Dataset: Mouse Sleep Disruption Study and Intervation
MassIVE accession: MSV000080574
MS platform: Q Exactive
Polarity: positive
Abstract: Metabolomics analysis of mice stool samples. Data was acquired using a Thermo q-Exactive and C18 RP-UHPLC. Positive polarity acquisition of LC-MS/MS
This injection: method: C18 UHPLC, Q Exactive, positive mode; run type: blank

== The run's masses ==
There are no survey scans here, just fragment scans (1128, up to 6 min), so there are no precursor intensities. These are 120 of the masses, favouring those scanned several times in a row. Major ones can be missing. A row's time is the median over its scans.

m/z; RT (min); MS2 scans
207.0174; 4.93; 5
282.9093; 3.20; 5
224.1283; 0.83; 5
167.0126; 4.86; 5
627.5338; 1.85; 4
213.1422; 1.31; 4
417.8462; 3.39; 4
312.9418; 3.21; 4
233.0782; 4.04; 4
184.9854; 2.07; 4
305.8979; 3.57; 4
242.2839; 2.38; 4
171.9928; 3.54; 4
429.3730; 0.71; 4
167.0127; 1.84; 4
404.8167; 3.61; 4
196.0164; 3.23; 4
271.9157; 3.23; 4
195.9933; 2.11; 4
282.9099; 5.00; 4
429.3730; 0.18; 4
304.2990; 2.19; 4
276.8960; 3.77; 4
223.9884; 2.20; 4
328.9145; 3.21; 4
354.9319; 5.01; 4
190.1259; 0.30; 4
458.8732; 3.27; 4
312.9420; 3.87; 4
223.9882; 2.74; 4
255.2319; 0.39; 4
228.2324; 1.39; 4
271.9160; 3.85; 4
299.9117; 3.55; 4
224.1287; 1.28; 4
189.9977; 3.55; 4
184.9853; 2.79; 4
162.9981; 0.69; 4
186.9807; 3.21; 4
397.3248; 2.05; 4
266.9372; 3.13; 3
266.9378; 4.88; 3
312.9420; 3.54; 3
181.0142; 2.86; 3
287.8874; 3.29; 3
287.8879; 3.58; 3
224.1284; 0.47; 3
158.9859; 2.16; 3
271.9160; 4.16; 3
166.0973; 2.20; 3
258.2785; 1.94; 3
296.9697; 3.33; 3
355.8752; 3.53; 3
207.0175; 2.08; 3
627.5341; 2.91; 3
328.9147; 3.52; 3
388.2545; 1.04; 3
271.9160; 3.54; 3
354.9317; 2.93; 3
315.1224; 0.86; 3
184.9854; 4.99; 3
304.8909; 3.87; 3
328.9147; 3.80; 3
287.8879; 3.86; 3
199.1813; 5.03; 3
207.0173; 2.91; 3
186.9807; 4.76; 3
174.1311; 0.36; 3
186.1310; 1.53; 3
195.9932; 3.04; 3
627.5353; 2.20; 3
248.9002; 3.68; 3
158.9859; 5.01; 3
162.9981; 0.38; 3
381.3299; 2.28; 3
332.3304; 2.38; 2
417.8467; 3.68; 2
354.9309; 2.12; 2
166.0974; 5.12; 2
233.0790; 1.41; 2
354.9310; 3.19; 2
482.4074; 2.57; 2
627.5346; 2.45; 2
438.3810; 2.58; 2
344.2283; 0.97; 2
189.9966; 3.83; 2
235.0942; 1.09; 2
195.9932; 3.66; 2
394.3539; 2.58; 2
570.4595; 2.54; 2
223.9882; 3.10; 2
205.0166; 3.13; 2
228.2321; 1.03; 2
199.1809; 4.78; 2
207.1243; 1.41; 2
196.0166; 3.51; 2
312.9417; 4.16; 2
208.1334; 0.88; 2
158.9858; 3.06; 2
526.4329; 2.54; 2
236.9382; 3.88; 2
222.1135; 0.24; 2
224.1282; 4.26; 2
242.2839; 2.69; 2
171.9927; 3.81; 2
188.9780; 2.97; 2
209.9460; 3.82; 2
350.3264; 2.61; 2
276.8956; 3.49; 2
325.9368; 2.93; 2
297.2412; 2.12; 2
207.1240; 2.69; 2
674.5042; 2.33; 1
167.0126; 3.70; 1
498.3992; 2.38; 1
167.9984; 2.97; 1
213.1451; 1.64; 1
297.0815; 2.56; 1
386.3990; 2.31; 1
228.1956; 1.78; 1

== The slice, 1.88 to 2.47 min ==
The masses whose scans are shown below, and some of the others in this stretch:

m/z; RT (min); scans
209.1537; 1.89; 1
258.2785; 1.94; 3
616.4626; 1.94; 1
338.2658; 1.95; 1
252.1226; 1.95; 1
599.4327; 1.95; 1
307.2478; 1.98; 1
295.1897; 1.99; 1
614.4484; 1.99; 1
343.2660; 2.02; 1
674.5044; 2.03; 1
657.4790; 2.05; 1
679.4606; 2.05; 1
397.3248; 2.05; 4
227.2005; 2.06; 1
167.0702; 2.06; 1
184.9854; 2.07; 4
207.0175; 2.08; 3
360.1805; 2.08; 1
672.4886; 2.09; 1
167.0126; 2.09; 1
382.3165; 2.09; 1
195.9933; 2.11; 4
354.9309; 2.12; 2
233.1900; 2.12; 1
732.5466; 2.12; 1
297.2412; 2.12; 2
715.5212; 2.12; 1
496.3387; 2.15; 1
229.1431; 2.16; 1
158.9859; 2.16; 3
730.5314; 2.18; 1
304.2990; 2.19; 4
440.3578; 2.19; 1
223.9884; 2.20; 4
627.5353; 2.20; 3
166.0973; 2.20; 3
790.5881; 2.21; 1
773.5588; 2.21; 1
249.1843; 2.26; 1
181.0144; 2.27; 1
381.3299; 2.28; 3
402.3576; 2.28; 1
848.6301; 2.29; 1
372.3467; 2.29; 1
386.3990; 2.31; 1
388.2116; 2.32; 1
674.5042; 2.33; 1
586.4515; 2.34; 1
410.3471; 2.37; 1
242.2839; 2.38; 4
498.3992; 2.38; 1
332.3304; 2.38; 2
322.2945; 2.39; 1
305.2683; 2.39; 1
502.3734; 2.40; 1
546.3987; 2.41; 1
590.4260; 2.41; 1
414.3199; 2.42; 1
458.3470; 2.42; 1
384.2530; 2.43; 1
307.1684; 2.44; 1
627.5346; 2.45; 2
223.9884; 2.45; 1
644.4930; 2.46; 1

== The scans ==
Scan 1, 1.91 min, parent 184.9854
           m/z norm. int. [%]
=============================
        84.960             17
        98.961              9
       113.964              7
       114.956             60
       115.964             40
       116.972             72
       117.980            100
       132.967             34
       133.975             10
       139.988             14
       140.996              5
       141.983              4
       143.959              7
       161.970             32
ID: Likely inorganic or metal-containing ion.

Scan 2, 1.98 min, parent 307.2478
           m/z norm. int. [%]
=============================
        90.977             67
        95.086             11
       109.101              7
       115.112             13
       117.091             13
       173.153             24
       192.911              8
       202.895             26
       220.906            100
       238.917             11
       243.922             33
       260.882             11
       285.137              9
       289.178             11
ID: No annotation.

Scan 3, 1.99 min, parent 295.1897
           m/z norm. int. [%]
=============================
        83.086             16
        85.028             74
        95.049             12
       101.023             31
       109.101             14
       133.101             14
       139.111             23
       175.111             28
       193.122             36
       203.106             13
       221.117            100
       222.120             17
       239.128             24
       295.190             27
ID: Ion C17H27O4+, likely [M+H]+ of C17H26O4; structure open.
Peak formulas, by exact mass: 83.086 C6H11+; 85.028 C4H5O2+; 95.049 C6H7O+; 101.023 C4H5O3+; 109.101 C8H13+; 133.101 C10H13+; 139.111 C9H15O+; 175.111 C12H15O+; 193.122 C12H17O2+; 221.117 C13H17O3+ (loss of C4H10O); 239.128 C13H19O4+ (loss of C4H8); 295.190 C17H27O4+ precursor

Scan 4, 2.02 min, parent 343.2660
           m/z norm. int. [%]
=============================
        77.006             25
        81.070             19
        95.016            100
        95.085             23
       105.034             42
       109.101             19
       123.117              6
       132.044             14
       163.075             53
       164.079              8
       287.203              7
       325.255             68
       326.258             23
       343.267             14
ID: Neutral losses: H2O to 325.255. Candidate ion formulas, none certain: C20H39O2S+, score 0.24.

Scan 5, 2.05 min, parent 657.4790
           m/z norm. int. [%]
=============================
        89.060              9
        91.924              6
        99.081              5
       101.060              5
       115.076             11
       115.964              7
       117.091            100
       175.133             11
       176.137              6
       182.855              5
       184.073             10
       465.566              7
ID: [M+H]+ of C33H68O12, probably PPG (11), CC(O)COC(C)COC(C)COC(C)COC(C)COC(C)COC(C)COC(C)COC(C)COC(C)COC(C)CO. Likely class: Organooxygen compounds.
Peak formulas, by exact mass: 89.060 C4H9O2+; 99.081 C6H11O+; 101.060 C5H9O2+; 115.076 C6H11O2+; 117.091 C6H13O2+; 175.133 C9H19O3+
Chance of each structure for C33H68O12 [M+H]+: PPG (11), CC(O)COC(C)COC(C)COC(C)COC(C)COC(C)COC(C)COC(C)COC(C)COC(C)COC(C)CO (80%); none of these (20%)

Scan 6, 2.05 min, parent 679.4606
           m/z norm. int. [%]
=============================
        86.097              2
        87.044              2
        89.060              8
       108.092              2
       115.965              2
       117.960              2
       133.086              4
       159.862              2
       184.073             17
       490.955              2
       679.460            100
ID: Elutes with scan 5, and together they fit one molecule, C33H68O12, as [M+H]+ there and [M+Na]+ here. From this scan alone: No annotation.

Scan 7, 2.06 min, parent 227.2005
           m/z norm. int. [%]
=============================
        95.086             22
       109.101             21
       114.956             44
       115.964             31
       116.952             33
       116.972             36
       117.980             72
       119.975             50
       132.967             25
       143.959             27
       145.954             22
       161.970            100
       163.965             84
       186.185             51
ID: Ion C14H27O2+, likely [M+H]+ of C14H26O2; structure open. Some main peaks are unassigned, so the spectrum may be mixed.

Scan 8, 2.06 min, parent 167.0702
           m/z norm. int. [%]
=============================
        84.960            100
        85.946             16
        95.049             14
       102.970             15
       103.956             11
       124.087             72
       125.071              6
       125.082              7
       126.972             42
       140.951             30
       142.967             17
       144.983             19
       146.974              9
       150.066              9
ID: Tentative composition C9H11O3+. Some main peaks are unassigned, so the spectrum may be mixed.

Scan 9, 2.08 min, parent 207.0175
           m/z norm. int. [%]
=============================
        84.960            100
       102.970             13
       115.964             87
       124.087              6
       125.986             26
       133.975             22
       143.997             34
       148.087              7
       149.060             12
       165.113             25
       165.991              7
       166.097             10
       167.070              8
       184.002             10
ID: Likely inorganic or metal-containing ion. A better scan would help confirm this.

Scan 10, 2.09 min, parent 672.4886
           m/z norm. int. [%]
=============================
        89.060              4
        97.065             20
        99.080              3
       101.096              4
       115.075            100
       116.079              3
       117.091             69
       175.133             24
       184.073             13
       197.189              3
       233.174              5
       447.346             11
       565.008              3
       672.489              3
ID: Ion C33H70NO12+, likely [M+NH4]+ of C33H66O12; structure open.
Peak formulas, by exact mass: 97.065 C6H9O+; 115.075 C6H11O2+; 117.091 C6H13O2+; 175.133 C9H19O3+; 233.174 C12H25O4+; 672.489 C33H70NO12+ precursor
Chance of each structure for C33H66O12 [M+NH4]+: CC(O)COC(C)COC(C)COC(C)COC(C)COC(C)COC(C)COC(C)COC(C)COC(C)COCC1CO1 (in silico) (13%); none of these (87%)

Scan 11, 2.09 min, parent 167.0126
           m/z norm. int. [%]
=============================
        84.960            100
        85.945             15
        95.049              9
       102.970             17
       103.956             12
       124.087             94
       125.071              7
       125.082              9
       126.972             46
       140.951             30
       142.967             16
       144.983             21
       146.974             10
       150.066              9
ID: Likely inorganic or metal-containing ion.

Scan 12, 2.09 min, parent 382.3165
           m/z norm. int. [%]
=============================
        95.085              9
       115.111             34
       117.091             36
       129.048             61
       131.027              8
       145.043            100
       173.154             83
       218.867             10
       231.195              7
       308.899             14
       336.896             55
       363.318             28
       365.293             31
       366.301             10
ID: No confident match or formula.

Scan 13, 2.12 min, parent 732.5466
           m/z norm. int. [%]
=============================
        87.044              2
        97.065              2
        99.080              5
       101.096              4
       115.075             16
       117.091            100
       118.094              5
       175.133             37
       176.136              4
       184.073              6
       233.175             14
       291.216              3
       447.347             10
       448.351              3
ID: [M+NH4]+ of C36H74O13; best candidate, uncertain: PPG (12), CC(O)COC(C)COC(C)COC(C)COC(C)COC(C)COC(C)COC(C)COC(C)COC(C)COC(C)COC(C)CO.
Peak formulas, by exact mass: 99.080 C6H11O+; 115.075 C6H11O2+; 117.091 C6H13O2+; 175.133 C9H19O3+; 233.175 C12H25O4+
Chance of each structure for C36H74O13 [M+NH4]+: PPG (12), CC(O)COC(C)COC(C)COC(C)COC(C)COC(C)COC(C)COC(C)COC(C)COC(C)COC(C)COC(C)CO (68%); OCCCOCCCOCCCOCCCOCCCOCCCOCCCOCCCOCCCOCCCOCCCOCCCO (5%); none of these (27%)

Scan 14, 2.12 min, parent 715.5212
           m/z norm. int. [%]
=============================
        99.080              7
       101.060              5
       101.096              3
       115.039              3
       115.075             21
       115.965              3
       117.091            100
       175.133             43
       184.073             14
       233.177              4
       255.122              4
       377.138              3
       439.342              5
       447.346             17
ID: Comes out with scan 13, and together they fit one molecule, C36H74O13, as [M+NH4]+ there and [M+H]+ here. [M+H]+ of C36H74O13; best candidate, uncertain: PPG (12), CC(O)COC(C)COC(C)COC(C)COC(C)COC(C)COC(C)COC(C)COC(C)COC(C)COC(C)COC(C)CO.
Peak formulas, by exact mass: 99.080 C6H11O+; 101.060 C5H9O2+; 115.075 C6H11O2+; 117.091 C6H13O2+; 175.133 C9H19O3+
Chance of each structure for C36H74O13 [M+H]+: PPG (12), CC(O)COC(C)COC(C)COC(C)COC(C)COC(C)COC(C)COC(C)COC(C)COC(C)COC(C)COC(C)CO (67%); none of these (33%)

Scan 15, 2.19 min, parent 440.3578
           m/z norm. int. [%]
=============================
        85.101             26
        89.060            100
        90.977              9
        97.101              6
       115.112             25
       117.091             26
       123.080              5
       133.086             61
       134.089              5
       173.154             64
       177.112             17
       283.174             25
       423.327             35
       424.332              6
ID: [M+NH4]+ of C22H46O7; a weak lead is CCCCCCCCCCOCCOCCOCCOCCOCCOCCO or something close to it. Likely class: Organooxygen compounds.
Peak formulas, by exact mass: 85.101 C6H13+; 89.060 C4H9O2+; 97.101 C7H13+; 115.112 C7H15O+; 117.091 C6H13O2+; 123.080 C8H11O+; 133.086 C6H13O3+; 173.154 C10H21O2+; 177.112 C8H17O4+; 283.174 C12H27O7+
Chance of each structure for C22H46O7 [M+NH4]+: CCCCCCCCCCOCCOCCOCCOCCOCCOCCO (44%); CC(C)CCCCCCCOCCOCCOCCOCCOCCOCCO (5%); none of these (51%)

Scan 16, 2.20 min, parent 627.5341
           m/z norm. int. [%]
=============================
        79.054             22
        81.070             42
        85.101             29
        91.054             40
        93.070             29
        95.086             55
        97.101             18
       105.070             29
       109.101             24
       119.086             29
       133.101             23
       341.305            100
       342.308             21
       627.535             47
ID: Tentative composition C41H71O4+.
Peak formulas, by exact mass: 79.054 C6H7+; 81.070 C6H9+; 85.101 C6H13+; 91.054 C7H7+; 93.070 C7H9+; 95.086 C7H11+; 97.101 C7H13+; 105.070 C8H9+; 109.101 C8H13+; 119.086 C9H11+; 133.101 C10H13+; 341.305 C21H41O3+; 627.535 C41H71O4+ precursor

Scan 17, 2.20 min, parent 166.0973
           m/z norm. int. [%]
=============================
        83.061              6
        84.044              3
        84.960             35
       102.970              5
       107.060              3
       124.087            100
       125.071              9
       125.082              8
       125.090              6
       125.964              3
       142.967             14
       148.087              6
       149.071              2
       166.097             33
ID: Tentative composition C8H12N3O+.
Peak formulas, by exact mass: 83.061 C4H7N2+ (loss of C4H5NO); 124.087 C6H10N3+ (loss of C2H2O); 125.071 C6H9N2O+ (loss of C2H3N); 148.087 C8H10N3+ (loss of H2O); 166.097 C8H12N3O+ precursor
Chance of each structure for C8H11N3O [M+H]+: N-(4,6-dimethylpyrimidin-2-yl)acetamide, CC(=O)Nc1nc(C)cc(C)n1 (4%); 1-(4,6-dimethyl-1,3,5-triazin-2-yl)propan-2-one, CC(=O)Cc1nc(C)nc(C)n1 (3%); N-(2,6-dimethylpyrimidin-4-yl)acetamide, CC(=O)Nc1cc(C)nc(C)n1 (in silico) (3%); none of these (90%)

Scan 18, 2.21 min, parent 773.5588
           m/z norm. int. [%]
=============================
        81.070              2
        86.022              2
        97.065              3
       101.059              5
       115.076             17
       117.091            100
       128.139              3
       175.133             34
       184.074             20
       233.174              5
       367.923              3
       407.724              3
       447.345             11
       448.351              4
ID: [M+H]+ of C39H80O14; best candidate, uncertain: CC(O)COC(C)COC(C)COC(C)COC(C)COC(C)COC(C)COC(C)COC(C)COC(C)COC(C)COC(C)COC(C)CO.
Peak formulas, by exact mass: 101.059 C5H9O2+; 115.076 C6H11O2+; 117.091 C6H13O2+; 175.133 C9H19O3+; 233.174 C12H25O4+
Chance of each structure for C39H80O14 [M+H]+: CC(O)COC(C)COC(C)COC(C)COC(C)COC(C)COC(C)COC(C)COC(C)COC(C)COC(C)COC(C)COC(C)CO (62%); none of these (38%)

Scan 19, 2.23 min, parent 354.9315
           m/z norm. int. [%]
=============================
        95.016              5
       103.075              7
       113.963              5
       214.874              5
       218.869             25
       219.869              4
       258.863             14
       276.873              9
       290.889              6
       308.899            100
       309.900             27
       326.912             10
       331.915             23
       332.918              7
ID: Likely inorganic or metal-containing ion.

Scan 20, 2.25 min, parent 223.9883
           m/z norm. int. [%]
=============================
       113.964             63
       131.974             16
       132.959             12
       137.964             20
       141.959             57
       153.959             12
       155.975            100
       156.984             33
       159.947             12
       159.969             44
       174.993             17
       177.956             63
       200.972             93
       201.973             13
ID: Likely inorganic or metal-containing ion.

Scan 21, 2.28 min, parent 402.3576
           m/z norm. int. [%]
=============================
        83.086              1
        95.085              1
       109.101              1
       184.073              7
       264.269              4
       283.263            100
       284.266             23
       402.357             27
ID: [M]+ of C23H48NO4; a weak lead is 2-hexadecanoyloxyethyl-bis(2-hydroxyethyl)-methylazanium, CCCCCCCCCCCCCCCC(=O)OCC[N+](C)(CCO)CCO or something close to it.
Peak formulas, by exact mass: 283.263 C18H35O2+; 402.357 C23H48NO4+ precursor

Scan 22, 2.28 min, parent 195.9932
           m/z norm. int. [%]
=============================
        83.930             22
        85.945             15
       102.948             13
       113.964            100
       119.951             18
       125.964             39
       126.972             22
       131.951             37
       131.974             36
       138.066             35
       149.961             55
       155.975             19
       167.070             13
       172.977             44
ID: Likely inorganic or metal-containing ion.

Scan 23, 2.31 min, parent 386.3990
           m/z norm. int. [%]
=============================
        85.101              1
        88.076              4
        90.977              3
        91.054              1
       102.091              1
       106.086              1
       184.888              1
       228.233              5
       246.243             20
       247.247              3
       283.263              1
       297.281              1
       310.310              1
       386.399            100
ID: [M]+ of C24H52NO2; a weak lead is didecyl-bis(2-hydroxyethyl)azanium, CCCCCCCCCC[N+](CCO)(CCO)CCCCCCCCCC or something close to it.
Peak formulas, by exact mass: 85.101 C6H13+; 88.076 C4H10NO+; 102.091 C5H12NO+; 106.086 C4H12NO2+; 228.233 C14H30NO+; 246.243 C14H32NO2+; 386.399 C24H52NO2+ precursor

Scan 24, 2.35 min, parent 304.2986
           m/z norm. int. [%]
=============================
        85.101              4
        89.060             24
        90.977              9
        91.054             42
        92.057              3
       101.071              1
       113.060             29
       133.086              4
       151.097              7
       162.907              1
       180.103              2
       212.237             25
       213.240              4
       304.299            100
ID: [M]+ of C21H38N; probably Benzododecinium, CCCCCCCCCCCC[N+](C)(C)Cc1ccccc1 or a near isomer.
Peak formulas, by exact mass: 85.101 C6H13+; 91.054 C7H7+; 212.237 C14H30N+ (loss of C7H8); 304.299 C21H38N+ precursor

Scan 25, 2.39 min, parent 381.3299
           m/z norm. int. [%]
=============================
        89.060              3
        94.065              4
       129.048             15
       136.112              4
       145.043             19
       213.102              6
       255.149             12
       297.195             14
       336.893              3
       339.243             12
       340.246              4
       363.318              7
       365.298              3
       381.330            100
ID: Not annotated.

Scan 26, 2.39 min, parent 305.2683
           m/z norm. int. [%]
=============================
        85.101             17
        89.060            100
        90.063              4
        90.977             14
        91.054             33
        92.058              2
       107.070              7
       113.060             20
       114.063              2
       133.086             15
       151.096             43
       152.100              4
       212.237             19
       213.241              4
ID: [M+H]+ of C17H36O4; a weak lead is 2-[2-(2-undecoxyethoxy)ethoxy]ethanol, CCCCCCCCCCCOCCOCCOCCO or something close to it.
Peak formulas, by exact mass: 85.101 C6H13+; 91.054 C7H7+; 107.070 C4H11O3+; 113.060 C6H9O2+; 151.096 C6H15O4+

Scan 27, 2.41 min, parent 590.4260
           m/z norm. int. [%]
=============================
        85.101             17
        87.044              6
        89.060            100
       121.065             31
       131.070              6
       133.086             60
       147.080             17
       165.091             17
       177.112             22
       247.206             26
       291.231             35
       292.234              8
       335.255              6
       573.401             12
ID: [M+NH4]+ of C31H56O9; a weak lead is CCCCCCCCCc1ccc(OCCOCCOCCOCCOCCOCCOCCOCCO)cc1 or something close to it.
Peak formulas, by exact mass: 85.101 C6H13+; 87.044 C4H7O2+; 121.065 C8H9O+; 131.070 C6H11O3+; 147.080 C10H11O+; 165.091 C10H13O2+; 247.206 C17H27O+; 291.231 C19H31O2+; 573.401 C31H57O9+ (loss of NH3)
Chance of each structure for C31H56O9 [M+NH4]+: CCCCCCCCCc1ccc(OCCOCCOCCOCCOCCOCCOCCOCCO)cc1 (30%); CCCCCCC(C)(C)c1ccc(OCCOCCOCCOCCOCCOCCOCCOCCO)cc1 (20%); none of these (50%)

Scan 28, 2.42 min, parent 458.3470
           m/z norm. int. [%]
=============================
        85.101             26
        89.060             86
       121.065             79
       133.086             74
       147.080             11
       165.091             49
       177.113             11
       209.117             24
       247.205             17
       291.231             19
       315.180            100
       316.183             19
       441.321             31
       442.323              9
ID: Ion C25H48NO6+, likely [M+NH4]+ of C25H44O6; structure open. Likely class: Benzene and substituted derivatives.
Peak formulas, by exact mass: 85.101 C6H13+; 121.065 C8H9O+; 147.080 C10H11O+; 165.091 C10H13O2+; 209.117 C12H17O3+; 247.205 C17H27O+; 315.180 C16H27O6+; 441.321 C25H45O6+ (loss of NH3)
Chance of each structure for C25H44O6 [M+NH4]+: CCCCCCC(C)(C)c1ccc(OCCOCCOCCOCCOCCO)cc1 (28%); CCCCCCCCCc1ccc(OCCOCCOCCOCCOCCO)cc1 (14%); none of these (58%)

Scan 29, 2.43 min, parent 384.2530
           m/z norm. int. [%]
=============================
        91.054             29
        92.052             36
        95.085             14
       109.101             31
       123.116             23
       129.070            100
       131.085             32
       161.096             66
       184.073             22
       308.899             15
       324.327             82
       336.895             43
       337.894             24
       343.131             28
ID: Tentative composition C24H34NO3+.
Peak formulas, by exact mass: 91.054 C7H7+; 95.085 C7H11+; 109.101 C8H13+; 123.116 C9H15+; 129.070 C10H9+; 131.085 C10H11+; 161.096 C11H13O+

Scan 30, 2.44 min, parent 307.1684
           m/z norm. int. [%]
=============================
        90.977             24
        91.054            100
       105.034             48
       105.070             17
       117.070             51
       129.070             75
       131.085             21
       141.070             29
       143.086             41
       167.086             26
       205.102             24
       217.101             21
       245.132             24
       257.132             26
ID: Ion C21H23O2+, likely [M+H]+ of C21H22O2; structure open.
Peak formulas, by exact mass: 91.054 C7H7+; 105.034 C7H5O+; 105.070 C8H9+; 117.070 C9H9+; 129.070 C10H9+; 131.085 C10H11+; 141.070 C11H9+; 143.086 C11H11+; 167.086 C13H11+; 205.102 C16H13+; 217.101 C17H13+ (loss of C4H10O2); 245.132 C19H17+ (loss of C2H6O2); 257.132 C20H17+

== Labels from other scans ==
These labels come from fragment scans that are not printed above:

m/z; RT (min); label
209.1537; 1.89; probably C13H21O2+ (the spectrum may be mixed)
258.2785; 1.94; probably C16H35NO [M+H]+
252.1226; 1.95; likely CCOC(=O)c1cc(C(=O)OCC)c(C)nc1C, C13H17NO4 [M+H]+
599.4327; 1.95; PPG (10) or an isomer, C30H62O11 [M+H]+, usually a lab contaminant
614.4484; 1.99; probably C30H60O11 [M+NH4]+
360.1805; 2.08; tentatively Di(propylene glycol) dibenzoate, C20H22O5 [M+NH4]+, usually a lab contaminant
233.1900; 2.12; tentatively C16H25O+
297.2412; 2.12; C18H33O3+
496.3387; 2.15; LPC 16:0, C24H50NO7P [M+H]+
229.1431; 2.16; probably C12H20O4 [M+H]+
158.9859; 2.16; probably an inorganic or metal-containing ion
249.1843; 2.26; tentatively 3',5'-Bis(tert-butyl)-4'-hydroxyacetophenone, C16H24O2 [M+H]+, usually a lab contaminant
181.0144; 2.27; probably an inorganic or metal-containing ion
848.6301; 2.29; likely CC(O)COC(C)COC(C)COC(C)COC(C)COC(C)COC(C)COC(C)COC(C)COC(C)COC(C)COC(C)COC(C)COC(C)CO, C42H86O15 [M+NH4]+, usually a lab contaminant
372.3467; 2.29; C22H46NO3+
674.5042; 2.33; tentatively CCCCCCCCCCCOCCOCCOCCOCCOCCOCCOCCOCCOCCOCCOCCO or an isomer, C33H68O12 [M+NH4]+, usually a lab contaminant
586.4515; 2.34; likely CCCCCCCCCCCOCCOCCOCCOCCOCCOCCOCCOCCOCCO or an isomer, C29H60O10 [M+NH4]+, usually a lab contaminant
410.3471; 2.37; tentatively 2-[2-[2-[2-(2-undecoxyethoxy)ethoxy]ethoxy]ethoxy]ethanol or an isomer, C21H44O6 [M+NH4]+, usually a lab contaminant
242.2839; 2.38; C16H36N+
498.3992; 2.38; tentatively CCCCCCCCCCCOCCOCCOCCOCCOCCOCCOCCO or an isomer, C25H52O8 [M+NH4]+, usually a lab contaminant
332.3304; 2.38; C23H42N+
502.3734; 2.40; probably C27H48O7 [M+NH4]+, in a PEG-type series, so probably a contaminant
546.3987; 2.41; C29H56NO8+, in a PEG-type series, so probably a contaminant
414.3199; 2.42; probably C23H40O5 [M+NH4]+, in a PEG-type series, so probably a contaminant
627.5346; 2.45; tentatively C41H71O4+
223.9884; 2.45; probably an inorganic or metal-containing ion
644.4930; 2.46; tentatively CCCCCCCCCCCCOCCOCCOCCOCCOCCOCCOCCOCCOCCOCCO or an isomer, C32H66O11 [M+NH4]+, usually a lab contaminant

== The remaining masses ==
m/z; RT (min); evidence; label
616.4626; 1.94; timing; probably [M+NH4]+ of the molecule that gives 599.4327 (PPG (10) or an isomer), usually a lab contaminant
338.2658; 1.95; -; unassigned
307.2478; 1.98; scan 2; unassigned
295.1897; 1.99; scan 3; probably C17H26O4 [M+H]+
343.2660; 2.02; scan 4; unassigned
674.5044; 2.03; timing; probably [M+NH4]+ of the molecule that gives 657.4790 (likely PPG (11)), usually a lab contaminant
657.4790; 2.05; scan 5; likely PPG (11), C33H68O12 [M+H]+, usually a lab contaminant
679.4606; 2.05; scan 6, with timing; probably [M+Na]+ of the molecule that gives 657.4790 (likely PPG (11)), usually a lab contaminant
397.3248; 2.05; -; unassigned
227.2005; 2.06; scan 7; probably C14H26O2 [M+H]+ (the spectrum may be mixed)
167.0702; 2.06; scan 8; tentatively C9H11O3+ (the spectrum may be mixed)
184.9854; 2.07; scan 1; probably an inorganic or metal-containing ion
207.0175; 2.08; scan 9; probably an inorganic or metal-containing ion
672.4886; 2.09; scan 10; probably C33H66O12 [M+NH4]+
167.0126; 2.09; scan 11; probably an inorganic or metal-containing ion
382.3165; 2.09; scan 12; unassigned
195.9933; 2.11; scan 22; probably an inorganic or metal-containing ion
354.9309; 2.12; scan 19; probably an inorganic or metal-containing ion
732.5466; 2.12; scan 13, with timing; probably [M+NH4]+ of the molecule that gives 715.5212 (tentatively PPG (12)), usually a lab contaminant
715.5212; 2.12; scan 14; tentatively PPG (12), C36H74O13 [M+H]+, usually a lab contaminant
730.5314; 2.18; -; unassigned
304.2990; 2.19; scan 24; likely Benzododecinium or an isomer, C21H38N [M]+, usually a lab contaminant
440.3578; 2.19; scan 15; tentatively CCCCCCCCCCOCCOCCOCCOCCOCCOCCO or an isomer, C22H46O7 [M+NH4]+, usually a lab contaminant
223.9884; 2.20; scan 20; probably an inorganic or metal-containing ion
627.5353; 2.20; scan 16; tentatively C41H71O4+
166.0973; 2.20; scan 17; tentatively C8H12N3O+
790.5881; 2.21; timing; probably [M+NH4]+ of the molecule that gives 773.5588 (C39H80O14), usually a lab contaminant
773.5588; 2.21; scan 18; tentatively CC(O)COC(C)COC(C)COC(C)COC(C)COC(C)COC(C)COC(C)COC(C)COC(C)COC(C)COC(C)COC(C)CO, C39H80O14 [M+H]+, usually a lab contaminant
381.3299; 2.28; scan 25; unassigned
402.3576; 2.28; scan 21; tentatively 2-hexadecanoyloxyethyl-bis(2-hydroxyethyl)-methylazanium or an isomer, C23H48NO4 [M]+, usually a lab contaminant
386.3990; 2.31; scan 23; tentatively didecyl-bis(2-hydroxyethyl)azanium or an isomer, C24H52NO2 [M]+, usually a lab contaminant
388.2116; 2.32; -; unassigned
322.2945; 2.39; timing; probably [M+NH4]+ of the molecule that gives 305.2683 (tentatively 2-[2-(2-undecoxyethoxy)ethoxy]ethanol or an isomer), usually a lab contaminant
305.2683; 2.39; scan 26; tentatively 2-[2-(2-undecoxyethoxy)ethoxy]ethanol or an isomer, C17H36O4 [M+H]+, usually a lab contaminant
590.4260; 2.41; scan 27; tentatively CCCCCCCCCc1ccc(OCCOCCOCCOCCOCCOCCOCCOCCO)cc1 or an isomer, C31H56O9 [M+NH4]+, usually a lab contaminant
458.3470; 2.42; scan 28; probably C25H44O6 [M+NH4]+, in a PEG-type series, so probably a contaminant
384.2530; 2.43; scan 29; tentatively C24H34NO3+
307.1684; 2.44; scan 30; probably C21H22O2 [M+H]+

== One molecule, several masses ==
- At 1.95 min, 2 masses probably come from one molecule, PPG (10) or an isomer (C30H62O11), usually a lab contaminant: 599.4327 [M+H]+ and 616.4626 [M+NH4]+.
- At 2.05 min, 3 masses probably come from one molecule, likely PPG (11) (C33H68O12), usually a lab contaminant: 657.4790 [M+H]+, 679.4606 [M+Na]+ and 674.5044 [M+NH4]+.
- At 2.12 min, 2 masses probably come from one molecule, tentatively PPG (12) (C36H74O13), usually a lab contaminant: 715.5212 [M+H]+ and 732.5466 [M+NH4]+.
- At 2.21 min, 2 masses probably come from one molecule, tentatively CC(O)COC(C)COC(C)COC(C)COC(C)COC(C)COC(C)COC(C)COC(C)COC(C)COC(C)COC(C)COC(C)CO (C39H80O14), usually a lab contaminant: 773.5588 [M+H]+ and 790.5881 [M+NH4]+.
- At 2.39 min, 2 masses probably come from one molecule, tentatively 2-[2-(2-undecoxyethoxy)ethoxy]ethanol or an isomer (C17H36O4), usually a lab contaminant: 305.2683 [M+H]+ and 322.2945 [M+NH4]+.